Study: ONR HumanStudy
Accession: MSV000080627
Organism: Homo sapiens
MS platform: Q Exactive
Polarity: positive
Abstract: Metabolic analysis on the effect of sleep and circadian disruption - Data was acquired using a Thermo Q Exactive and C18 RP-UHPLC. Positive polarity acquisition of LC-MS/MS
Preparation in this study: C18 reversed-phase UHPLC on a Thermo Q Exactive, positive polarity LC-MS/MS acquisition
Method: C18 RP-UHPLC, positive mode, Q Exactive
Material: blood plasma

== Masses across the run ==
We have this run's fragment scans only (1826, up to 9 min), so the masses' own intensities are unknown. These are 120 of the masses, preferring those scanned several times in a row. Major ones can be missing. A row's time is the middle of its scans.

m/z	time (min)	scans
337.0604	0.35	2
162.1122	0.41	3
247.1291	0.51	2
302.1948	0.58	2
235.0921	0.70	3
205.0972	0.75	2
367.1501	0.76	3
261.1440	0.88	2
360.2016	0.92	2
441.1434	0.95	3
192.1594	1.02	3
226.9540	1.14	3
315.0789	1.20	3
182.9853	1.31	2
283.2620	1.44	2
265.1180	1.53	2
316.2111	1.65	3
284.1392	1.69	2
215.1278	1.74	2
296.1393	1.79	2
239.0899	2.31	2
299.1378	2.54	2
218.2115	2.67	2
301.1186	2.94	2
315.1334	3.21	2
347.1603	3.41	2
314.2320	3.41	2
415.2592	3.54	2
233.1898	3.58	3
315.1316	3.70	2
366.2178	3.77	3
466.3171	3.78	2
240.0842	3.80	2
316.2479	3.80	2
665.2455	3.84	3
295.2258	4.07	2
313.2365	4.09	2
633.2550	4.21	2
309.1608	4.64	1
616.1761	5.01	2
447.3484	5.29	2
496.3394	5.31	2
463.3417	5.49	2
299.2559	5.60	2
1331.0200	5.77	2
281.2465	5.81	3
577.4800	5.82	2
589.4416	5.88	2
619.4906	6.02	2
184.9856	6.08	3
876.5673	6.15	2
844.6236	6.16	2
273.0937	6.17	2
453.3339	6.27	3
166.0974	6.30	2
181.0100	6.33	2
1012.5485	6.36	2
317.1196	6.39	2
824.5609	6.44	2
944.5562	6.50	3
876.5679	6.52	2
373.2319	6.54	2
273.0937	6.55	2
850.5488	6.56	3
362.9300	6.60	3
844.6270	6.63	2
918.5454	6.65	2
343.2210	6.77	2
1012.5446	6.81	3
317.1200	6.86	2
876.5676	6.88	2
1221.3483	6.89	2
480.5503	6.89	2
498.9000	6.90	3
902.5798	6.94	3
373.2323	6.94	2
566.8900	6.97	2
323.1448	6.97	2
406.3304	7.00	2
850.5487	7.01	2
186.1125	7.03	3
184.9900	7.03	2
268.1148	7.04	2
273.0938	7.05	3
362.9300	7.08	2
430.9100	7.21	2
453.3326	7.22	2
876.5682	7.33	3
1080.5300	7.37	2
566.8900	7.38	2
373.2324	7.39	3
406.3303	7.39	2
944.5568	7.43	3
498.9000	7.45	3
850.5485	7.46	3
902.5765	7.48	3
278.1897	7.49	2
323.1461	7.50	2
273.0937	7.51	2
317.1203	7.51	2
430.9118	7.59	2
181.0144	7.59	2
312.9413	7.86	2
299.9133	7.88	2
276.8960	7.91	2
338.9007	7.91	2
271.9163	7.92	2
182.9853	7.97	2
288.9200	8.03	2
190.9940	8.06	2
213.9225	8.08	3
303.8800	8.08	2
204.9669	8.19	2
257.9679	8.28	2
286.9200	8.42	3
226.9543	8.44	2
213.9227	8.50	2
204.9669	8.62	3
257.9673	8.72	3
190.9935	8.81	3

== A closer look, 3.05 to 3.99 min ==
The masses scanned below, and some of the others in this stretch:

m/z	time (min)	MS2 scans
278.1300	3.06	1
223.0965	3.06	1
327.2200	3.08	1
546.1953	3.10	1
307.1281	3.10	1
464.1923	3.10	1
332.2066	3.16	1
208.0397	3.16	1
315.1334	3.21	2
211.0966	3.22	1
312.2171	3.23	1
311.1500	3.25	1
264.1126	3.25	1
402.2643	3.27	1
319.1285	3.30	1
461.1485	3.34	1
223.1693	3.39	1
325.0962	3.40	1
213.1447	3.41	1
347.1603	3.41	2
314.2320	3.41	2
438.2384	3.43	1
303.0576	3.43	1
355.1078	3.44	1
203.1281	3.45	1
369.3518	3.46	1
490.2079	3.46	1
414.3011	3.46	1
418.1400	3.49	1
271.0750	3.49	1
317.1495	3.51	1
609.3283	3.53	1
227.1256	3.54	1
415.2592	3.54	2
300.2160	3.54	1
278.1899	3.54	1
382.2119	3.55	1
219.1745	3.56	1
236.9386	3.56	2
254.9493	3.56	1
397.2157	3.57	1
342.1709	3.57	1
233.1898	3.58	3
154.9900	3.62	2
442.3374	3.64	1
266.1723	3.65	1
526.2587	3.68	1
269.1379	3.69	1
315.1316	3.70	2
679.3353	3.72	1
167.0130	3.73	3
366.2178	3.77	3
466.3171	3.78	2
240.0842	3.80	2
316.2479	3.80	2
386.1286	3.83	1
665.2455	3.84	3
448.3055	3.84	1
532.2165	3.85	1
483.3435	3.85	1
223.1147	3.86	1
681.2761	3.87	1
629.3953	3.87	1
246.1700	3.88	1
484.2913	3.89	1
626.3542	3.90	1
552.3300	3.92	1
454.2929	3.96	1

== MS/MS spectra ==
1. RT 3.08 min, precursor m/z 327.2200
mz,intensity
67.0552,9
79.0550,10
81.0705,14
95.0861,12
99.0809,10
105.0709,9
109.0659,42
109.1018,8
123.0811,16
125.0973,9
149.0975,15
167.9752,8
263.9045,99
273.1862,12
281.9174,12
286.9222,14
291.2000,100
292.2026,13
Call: Precursor loses 2 H2O to 291.2000. Small ions: 123.0811 C8H11O+, 109.1018 C8H13+, 99.0809 C6H11O+, 95.0861 C7H11+, 81.0705 C6H9+, 79.0550 C6H7+, 67.0552 C5H7+.

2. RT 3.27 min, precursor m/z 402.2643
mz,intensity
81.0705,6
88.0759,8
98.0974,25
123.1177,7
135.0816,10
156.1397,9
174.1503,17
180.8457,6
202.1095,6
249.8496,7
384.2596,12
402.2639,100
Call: Small ions: 123.1177 C9H15+, 98.0974 C6H12N+, 88.0759 C4H10NO+, 81.0705 C6H9+.

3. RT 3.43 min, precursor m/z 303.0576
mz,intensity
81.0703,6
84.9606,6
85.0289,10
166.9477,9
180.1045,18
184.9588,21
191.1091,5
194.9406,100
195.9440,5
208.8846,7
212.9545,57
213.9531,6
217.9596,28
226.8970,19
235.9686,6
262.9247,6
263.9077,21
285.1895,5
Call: Reads as inorganic or metal-containing ion.

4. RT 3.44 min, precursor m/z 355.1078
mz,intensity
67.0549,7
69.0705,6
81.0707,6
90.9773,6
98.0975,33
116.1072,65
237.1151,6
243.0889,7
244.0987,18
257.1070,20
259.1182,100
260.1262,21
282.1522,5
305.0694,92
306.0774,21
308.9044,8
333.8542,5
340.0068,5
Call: Likely formula C14H18N4O5S ([M+H]+, ion C14H19N4O5S+).
Peaks: 67.0549: C5H7+ | 69.0705: C5H9+ | 81.0707: C6H9+ | 116.1072: C6H14NO+ | 243.0889: C12H11N4O2+ | 257.1070: C10H17N4O2S+ loss of C4H2O3 | 259.1182: C13H15N4O2+ loss of CH4O3S | 260.1262: C13H16N4O2+• | 305.0694: C13H13N4O3S+ | 306.0774: C13H14N4O3S+•

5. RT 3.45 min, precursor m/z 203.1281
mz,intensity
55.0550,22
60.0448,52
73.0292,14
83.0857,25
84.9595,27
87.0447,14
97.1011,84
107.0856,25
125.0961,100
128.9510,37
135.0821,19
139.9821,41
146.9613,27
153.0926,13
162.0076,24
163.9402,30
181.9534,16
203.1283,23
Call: [M+H]+ of C10H18O4; a weak lead is Sebacic acid, O=C(O)CCCCCCCCC(=O)O or something close to it.

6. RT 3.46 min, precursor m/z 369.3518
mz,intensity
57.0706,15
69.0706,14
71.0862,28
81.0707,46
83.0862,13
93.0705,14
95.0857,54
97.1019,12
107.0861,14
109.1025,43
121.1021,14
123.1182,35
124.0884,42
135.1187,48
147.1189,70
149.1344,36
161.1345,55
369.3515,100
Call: Ion formula C27H45+; adduct and structure open. This scan alone may not settle the call.

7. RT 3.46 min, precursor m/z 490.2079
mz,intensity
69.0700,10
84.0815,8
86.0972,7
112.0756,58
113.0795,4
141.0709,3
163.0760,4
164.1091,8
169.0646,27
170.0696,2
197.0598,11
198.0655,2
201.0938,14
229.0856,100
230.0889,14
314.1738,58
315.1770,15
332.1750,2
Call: Likely formula C25H31NO9 ([M+H]+, ion C25H32NO9+).
Peaks: 69.0700: C5H9+ | 84.0815: C5H10N+ | 86.0972: C5H12N+ | 112.0756: C6H10NO+ | 169.0646: C12H9O+ | 197.0598: C13H9O2+ | 229.0856: C14H13O3+ | 314.1738: C19H24NO3+
Chance of each structure for C25H31NO9 [M+H]+: COc1cc(C=CC=CC=CC(=O)N2CCCCC2)ccc1OC1OC(C(=O)O)C(O)C(O)C1O (in silico): 0.15 | none of these: 0.85

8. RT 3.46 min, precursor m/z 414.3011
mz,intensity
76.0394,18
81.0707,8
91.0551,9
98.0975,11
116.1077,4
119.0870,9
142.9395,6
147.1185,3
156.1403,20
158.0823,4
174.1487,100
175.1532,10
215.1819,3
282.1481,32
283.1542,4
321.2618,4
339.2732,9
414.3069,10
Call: Tentatively Glycoursodeoxycholic acid, CC(CCC(=O)NCC(=O)O)C1CCC2C3C(O)CC4CC(O)CCC4(C)C3CCC12C (C26H43NO5, [M+H-2H2O]+). This scan alone may not settle the call.
Peaks: 76.0394: C2H6NO2+ | 81.0707: C6H9+ | 91.0551: C7H7+ | 174.1487: C9H20NO2+
Chance of each structure for C26H43NO5 [M+H-2H2O]+: Glycoursodeoxycholic acid, CC(CCC(=O)NCC(=O)O)C1CCC2C3C(O)CC4CC(O)CCC4(C)C3CCC12C: 0.64 | none of these: 0.36

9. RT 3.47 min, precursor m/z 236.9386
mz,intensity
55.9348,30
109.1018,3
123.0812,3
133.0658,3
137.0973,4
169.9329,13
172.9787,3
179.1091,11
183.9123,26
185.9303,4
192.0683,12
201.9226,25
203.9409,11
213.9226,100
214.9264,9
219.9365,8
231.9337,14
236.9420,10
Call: Reads as inorganic or metal-containing ion.

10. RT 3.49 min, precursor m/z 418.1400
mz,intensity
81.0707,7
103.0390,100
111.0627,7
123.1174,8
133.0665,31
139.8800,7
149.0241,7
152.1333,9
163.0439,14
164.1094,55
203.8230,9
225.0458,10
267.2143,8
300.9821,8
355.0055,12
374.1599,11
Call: Small ions: 123.1174 C9H15+, 103.0390 C4H7O3+, 81.0707 C6H9+.

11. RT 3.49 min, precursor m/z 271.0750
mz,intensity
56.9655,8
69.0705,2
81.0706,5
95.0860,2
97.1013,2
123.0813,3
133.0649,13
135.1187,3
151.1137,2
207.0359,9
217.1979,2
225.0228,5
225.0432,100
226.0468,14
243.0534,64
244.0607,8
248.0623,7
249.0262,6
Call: Reads as siloxane background ion.

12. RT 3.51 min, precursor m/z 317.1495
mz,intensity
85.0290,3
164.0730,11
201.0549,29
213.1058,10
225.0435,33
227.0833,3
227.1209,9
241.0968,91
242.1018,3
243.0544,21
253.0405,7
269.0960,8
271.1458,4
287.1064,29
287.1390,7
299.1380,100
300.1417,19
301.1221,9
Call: Likely formula C17H20N2O4 ([M+H]+, ion C17H21N2O4+). This scan alone may not settle the call.
Peaks: 201.0549: C12H9O3+ | 241.0968: C14H13N2O2+ loss of C3H8O2 | 287.1390: C16H19N2O3+ loss of CH2O | 299.1380: C17H19N2O3+ loss of H2O

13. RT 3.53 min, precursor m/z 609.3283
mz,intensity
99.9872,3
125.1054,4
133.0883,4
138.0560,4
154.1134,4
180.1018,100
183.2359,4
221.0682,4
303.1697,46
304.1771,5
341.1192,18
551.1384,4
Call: Likely formula C33H44N4O7 ([M+H]+, ion C33H45N4O7+). Class: Tetrapyrroles and derivatives.
Peaks: 180.1018: C10H14NO2+ | 303.1697: C17H23N2O3+ | 304.1771: C14H26NO6+

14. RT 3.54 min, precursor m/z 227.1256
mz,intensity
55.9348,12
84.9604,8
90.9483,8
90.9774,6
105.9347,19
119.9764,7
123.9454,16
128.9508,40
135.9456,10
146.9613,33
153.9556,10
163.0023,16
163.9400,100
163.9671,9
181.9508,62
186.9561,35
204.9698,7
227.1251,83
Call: Reads as inorganic or metal-containing ion.

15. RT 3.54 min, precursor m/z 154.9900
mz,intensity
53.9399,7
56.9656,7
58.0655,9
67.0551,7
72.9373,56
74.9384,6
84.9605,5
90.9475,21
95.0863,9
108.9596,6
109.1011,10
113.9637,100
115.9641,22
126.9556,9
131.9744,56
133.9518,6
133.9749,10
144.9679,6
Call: Reads as inorganic or metal-containing ion.

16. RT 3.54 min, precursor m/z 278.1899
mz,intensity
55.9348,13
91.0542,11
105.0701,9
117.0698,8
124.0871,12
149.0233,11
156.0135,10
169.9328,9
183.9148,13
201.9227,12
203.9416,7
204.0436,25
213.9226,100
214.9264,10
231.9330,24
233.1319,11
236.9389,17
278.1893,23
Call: Ion formula C20H24N+; adduct and structure open. Some main peaks are unassigned, so the spectrum may be mixed.

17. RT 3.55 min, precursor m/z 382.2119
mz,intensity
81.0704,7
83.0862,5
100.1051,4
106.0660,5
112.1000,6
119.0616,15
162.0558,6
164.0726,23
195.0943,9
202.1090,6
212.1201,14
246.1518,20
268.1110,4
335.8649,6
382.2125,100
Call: Small ions: 106.0660 C7H8N+, 83.0862 C6H11+, 81.0704 C6H9+.

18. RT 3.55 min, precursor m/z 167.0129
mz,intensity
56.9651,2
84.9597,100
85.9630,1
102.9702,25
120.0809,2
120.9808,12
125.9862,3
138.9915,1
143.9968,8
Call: Reads as inorganic or metal-containing ion.

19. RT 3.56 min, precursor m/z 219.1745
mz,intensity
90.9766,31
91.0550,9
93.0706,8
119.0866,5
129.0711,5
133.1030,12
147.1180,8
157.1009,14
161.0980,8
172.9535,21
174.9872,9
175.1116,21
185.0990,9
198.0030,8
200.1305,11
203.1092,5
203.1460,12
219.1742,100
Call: Best ion formula, uncertain: C15H23O+.

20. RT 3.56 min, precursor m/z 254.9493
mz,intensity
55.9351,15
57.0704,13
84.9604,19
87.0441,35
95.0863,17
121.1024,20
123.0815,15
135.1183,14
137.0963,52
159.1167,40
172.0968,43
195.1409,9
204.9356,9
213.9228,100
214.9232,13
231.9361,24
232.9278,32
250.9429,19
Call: Probably not a sample metabolite as such: iron adduct ion, FeC4H9NO6S+. This scan alone may not settle the call.

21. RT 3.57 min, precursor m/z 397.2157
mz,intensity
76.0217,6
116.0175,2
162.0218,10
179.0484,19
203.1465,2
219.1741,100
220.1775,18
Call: Best ion formula, uncertain: C20H33N2O4S+. Class: Carboxylic acids and derivatives.
Peaks: 76.0217: C2H6NS+ | 162.0218: C5H8NO3S+ | 219.1741: C15H23O+

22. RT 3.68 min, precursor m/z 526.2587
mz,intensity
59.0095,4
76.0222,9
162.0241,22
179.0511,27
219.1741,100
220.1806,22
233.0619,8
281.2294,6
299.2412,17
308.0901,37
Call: Likely formula C25H39N3O7S ([M+H]+, ion C25H40N3O7S+). Class: Carboxylic acids and derivatives.
Peaks: 76.0222: C2H6NS+ | 162.0241: C8H6N2S+• | 179.0511: C8H9N3S+• | 219.1741: C15H23O+ | 220.1806: C13H22N3+ | 281.2294: C18H33S+ | 299.2412: C18H35OS+ | 308.0901: C10H18N3O6S+

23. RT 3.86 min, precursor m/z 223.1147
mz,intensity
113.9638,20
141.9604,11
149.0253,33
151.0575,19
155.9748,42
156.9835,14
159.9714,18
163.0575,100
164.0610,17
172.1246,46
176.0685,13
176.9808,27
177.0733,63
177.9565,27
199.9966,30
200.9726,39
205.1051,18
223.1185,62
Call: Ranked ion formulas (unconfirmed): C13H19OS+ 0.21. Precursor loses H2O to 205.1051, C2H6O to 177.0733.

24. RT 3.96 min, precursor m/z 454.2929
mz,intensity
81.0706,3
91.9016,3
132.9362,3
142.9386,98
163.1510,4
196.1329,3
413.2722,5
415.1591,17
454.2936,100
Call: Ion formula C26H41NNaO4+; adduct and structure open. Another ion of the same compound would help confirm this. Some main peaks are unassigned, so the spectrum may be mixed.

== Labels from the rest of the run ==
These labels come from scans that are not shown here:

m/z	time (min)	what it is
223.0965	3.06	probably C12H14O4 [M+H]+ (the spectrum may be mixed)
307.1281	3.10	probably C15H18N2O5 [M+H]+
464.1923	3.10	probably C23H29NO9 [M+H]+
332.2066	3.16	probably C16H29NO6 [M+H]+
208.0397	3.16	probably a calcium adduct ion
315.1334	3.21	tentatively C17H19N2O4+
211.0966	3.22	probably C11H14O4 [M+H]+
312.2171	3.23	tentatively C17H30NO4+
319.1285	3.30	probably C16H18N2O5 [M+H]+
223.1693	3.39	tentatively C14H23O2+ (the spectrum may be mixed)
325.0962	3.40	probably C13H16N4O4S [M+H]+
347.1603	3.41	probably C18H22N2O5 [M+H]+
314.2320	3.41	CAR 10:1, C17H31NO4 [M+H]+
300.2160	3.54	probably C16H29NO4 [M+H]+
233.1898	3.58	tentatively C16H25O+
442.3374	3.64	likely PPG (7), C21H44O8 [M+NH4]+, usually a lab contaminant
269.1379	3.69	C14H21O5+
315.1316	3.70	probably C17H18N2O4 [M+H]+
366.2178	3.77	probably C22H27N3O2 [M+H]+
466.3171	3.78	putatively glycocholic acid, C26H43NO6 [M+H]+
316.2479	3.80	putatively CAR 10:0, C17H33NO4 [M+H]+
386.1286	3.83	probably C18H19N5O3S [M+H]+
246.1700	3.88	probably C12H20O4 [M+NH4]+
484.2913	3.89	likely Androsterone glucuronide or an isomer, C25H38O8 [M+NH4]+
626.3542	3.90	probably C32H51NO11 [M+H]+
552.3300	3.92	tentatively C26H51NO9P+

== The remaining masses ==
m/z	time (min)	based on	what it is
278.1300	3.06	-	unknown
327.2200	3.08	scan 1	unknown
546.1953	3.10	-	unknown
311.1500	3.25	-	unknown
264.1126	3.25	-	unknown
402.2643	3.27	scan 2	unknown
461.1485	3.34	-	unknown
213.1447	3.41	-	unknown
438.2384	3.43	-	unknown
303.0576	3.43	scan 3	probably an inorganic or metal-containing ion
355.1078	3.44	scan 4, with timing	probably C14H18N4O5S [M+H]+, though it may just be [M+K]+ of the molecule that gives 317.1495 (C17H20N2O4)
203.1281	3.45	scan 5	tentatively Sebacic acid or an isomer, C10H18O4 [M+H]+
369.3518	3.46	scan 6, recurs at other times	probably C27H45+ (perhaps background, or a peak's tail)
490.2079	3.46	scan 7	probably C25H31NO9 [M+H]+
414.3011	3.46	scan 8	tentatively Glycoursodeoxycholic acid, C26H43NO5 [M+H-2H2O]+
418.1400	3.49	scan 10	unknown
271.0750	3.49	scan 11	probably a siloxane background ion
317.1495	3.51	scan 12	probably C17H20N2O4 [M+H]+
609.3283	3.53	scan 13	probably C33H44N4O7 [M+H]+
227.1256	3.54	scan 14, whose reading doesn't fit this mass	unknown
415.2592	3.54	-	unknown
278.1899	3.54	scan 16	probably C20H24N+ (the spectrum may be mixed)
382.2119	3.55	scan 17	unknown
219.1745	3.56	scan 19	tentatively C15H23O+
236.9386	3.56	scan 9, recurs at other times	probably an inorganic or metal-containing ion (perhaps background, or a peak's tail)
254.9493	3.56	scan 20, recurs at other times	probably an iron adduct ion (perhaps background, or a peak's tail)
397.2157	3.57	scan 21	tentatively C20H33N2O4S+
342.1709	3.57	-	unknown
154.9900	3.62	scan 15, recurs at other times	probably an inorganic or metal-containing ion (perhaps background, or a peak's tail)
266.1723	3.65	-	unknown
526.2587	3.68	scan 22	probably C25H39N3O7S [M+H]+
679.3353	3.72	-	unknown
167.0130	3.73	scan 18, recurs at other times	probably an inorganic or metal-containing ion (perhaps background, or a peak's tail)
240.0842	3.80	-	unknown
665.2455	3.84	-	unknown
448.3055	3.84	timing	probably [M+H-H2O]+ of the molecule that gives 466.3171 (putatively glycocholic acid)
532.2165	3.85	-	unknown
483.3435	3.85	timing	probably [M+NH4]+ of the molecule that gives 466.3171 (putatively glycocholic acid)
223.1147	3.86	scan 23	unknown
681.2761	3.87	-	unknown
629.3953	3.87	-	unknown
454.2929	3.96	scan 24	probably C26H41NNaO4+ (the spectrum may be mixed)

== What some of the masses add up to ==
- At 3.78 min, 3 masses probably come from one molecule, putatively glycocholic acid (C26H43NO6): 466.3171 [M+H]+, 483.3435 [M+NH4]+ and 448.3055 [M+H-H2O]+.